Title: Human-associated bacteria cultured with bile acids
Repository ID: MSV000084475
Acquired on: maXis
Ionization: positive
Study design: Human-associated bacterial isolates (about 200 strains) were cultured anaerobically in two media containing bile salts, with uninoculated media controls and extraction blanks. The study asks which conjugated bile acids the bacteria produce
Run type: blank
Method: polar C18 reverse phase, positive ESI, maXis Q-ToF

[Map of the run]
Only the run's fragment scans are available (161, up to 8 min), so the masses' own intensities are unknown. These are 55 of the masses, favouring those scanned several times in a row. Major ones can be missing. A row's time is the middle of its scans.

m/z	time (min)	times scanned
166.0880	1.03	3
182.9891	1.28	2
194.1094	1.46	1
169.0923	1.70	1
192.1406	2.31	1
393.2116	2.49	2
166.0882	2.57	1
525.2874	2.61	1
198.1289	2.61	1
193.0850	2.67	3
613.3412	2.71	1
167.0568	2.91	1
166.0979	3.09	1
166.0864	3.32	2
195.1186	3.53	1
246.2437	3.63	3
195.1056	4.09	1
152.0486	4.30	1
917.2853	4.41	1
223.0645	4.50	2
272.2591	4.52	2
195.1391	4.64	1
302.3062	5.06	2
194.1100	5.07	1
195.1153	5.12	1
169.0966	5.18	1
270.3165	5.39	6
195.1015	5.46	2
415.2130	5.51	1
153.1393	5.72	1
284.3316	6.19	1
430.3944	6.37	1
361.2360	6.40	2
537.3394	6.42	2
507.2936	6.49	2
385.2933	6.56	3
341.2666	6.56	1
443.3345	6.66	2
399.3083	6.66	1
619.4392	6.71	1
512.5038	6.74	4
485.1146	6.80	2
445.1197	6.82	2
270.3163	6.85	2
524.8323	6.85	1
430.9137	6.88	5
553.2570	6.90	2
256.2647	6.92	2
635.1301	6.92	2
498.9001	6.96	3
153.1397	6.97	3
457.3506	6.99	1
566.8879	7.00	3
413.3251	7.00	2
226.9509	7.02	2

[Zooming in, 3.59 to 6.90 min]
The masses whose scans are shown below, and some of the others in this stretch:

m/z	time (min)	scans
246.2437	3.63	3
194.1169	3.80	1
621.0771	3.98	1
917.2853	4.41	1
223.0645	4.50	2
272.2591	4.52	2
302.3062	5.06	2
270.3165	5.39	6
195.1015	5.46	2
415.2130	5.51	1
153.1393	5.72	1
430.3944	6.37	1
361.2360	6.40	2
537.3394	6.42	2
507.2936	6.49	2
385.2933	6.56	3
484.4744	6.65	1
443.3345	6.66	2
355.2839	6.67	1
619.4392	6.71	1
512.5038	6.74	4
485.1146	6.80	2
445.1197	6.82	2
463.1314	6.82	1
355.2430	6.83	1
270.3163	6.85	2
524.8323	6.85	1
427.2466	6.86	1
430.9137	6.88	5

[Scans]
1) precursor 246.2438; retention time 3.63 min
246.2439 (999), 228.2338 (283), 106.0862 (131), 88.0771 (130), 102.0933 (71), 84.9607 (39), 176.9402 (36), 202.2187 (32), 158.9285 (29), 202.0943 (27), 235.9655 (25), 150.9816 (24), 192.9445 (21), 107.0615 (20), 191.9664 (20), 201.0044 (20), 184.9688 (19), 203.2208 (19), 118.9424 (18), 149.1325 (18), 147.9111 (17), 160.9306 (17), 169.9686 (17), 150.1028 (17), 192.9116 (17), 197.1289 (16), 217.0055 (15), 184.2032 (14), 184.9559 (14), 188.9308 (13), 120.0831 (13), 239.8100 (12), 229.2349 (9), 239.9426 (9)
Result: The ion is C14H32NO2+. A better scan would help confirm this.

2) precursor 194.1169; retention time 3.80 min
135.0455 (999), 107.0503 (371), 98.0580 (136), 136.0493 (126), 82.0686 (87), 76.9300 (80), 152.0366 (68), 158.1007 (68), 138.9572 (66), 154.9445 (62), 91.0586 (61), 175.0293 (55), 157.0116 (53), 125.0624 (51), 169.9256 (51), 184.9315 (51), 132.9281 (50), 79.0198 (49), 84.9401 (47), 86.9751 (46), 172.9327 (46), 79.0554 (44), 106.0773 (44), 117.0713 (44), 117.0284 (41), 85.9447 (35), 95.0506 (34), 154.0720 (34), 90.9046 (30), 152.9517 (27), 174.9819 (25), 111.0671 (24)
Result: Best ion formula, uncertain: C11H16NO2+.

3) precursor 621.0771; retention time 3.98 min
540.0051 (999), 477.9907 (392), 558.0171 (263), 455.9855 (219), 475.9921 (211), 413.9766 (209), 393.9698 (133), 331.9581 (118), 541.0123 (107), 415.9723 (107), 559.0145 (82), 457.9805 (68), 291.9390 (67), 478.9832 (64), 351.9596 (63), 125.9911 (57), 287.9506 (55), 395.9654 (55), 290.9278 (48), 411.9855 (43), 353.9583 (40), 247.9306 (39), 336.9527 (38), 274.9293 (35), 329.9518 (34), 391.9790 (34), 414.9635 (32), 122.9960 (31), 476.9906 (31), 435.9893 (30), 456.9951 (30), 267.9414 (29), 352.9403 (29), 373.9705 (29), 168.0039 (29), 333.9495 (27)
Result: Likely inorganic or metal-containing ion. Confidence 0.65.

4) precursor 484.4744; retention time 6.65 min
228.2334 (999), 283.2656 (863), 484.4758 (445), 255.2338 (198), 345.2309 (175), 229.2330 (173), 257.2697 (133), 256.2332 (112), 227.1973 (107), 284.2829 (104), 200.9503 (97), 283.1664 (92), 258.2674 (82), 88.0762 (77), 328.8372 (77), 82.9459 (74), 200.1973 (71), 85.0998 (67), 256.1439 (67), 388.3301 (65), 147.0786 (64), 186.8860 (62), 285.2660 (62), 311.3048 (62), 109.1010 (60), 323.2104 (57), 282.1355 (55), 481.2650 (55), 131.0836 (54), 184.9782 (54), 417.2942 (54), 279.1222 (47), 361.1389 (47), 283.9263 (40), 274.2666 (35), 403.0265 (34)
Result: The ion is C30H62NO3+. A better scan would help confirm this.

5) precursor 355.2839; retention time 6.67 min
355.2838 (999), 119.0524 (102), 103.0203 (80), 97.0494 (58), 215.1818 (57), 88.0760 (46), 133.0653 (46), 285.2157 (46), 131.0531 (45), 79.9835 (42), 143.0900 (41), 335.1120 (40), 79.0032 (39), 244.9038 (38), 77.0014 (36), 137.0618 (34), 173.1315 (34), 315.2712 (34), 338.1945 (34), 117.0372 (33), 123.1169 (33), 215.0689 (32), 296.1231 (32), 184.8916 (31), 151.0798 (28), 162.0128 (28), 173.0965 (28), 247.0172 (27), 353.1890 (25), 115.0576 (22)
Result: Best ion formula, uncertain: C21H39O4+. A better scan would help confirm this.

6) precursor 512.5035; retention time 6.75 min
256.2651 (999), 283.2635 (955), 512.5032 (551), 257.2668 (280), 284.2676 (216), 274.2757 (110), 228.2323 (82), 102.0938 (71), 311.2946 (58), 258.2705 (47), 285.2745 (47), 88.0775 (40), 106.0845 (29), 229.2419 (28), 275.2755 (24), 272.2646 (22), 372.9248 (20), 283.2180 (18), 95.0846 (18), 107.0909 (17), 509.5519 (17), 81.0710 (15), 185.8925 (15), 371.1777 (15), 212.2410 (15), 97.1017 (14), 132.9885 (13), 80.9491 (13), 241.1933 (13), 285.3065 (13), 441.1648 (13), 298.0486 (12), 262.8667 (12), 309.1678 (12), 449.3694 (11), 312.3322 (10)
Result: The ion is C32H66NO3+. A better scan would help confirm this.

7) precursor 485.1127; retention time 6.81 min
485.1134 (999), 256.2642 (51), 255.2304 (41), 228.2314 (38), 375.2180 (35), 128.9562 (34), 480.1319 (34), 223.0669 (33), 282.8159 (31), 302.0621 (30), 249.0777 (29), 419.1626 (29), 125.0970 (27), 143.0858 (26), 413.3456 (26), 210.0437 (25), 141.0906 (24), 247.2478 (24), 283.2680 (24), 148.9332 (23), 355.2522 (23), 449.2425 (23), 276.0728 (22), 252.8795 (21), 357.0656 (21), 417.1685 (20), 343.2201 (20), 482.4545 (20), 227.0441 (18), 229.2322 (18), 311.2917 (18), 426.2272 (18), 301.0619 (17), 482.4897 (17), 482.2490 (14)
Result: The ion is C23H21F3N2NaO3S+. Another ion of the same compound would help confirm this.

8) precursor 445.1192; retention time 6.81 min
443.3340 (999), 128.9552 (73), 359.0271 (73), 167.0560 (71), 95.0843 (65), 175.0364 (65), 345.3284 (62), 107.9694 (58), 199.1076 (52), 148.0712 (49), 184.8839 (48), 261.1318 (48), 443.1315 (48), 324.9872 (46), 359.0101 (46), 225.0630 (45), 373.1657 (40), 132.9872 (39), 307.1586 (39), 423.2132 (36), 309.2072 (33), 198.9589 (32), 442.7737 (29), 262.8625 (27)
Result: Best ion formula, uncertain: C23H20F3N2O2S+. Another ion of the same compound would help confirm this. Much of the strong signal is not assigned to this ion.

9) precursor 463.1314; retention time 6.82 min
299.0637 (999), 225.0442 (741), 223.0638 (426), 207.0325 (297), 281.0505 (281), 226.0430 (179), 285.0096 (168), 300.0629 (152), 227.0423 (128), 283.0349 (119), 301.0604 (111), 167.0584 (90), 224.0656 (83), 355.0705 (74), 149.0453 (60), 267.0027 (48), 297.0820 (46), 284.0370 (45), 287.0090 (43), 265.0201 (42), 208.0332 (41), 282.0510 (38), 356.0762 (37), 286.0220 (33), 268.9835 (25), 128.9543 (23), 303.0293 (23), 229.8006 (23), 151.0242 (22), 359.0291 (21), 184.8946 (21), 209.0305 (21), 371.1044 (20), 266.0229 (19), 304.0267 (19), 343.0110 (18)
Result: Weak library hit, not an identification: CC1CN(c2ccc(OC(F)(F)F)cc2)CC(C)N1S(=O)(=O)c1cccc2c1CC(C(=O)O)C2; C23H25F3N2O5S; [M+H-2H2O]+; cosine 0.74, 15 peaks.

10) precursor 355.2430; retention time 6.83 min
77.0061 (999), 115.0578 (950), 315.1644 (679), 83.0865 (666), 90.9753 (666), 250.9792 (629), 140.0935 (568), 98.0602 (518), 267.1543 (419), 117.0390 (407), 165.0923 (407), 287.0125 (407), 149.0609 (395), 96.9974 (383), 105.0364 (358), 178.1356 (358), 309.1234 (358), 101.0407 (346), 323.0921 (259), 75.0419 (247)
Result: Low-mass fragments fit 98.0602 C5H8NO+, 83.0865 C6H11+.

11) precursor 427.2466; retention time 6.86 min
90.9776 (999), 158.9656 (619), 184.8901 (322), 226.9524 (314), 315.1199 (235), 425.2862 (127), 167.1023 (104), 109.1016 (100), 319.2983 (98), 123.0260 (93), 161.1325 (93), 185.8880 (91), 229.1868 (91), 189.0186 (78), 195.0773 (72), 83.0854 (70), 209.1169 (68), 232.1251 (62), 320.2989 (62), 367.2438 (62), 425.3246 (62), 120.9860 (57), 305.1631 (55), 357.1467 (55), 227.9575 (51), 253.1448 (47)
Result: Best ion formula, uncertain: C24H36NaO5+. A better scan would help confirm this.

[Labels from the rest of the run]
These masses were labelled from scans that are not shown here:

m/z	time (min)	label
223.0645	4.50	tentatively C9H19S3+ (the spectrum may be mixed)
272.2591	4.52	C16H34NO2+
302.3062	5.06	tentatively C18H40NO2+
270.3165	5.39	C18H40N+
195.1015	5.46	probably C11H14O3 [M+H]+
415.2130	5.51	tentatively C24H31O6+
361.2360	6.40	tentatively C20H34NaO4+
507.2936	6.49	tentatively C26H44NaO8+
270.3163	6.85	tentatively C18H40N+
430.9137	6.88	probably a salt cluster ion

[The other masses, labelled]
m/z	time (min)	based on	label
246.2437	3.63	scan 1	probably C14H32NO2+
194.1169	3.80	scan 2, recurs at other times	tentatively C11H16NO2+ (perhaps background, or a peak's tail)
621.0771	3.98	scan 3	probably an inorganic or metal-containing ion
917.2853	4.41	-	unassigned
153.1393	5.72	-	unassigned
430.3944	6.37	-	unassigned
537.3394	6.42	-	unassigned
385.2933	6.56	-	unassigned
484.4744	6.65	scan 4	probably C30H62NO3+
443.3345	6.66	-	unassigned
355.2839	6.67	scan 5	tentatively C21H39O4+
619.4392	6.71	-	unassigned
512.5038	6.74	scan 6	probably C32H66NO3+
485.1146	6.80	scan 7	probably C23H21F3N2NaO3S+
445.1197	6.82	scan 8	tentatively C23H20F3N2O2S+ (the spectrum may be mixed)
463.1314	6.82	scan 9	unassigned
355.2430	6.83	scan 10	unassigned
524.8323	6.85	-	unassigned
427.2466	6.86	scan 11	tentatively C24H36NaO5+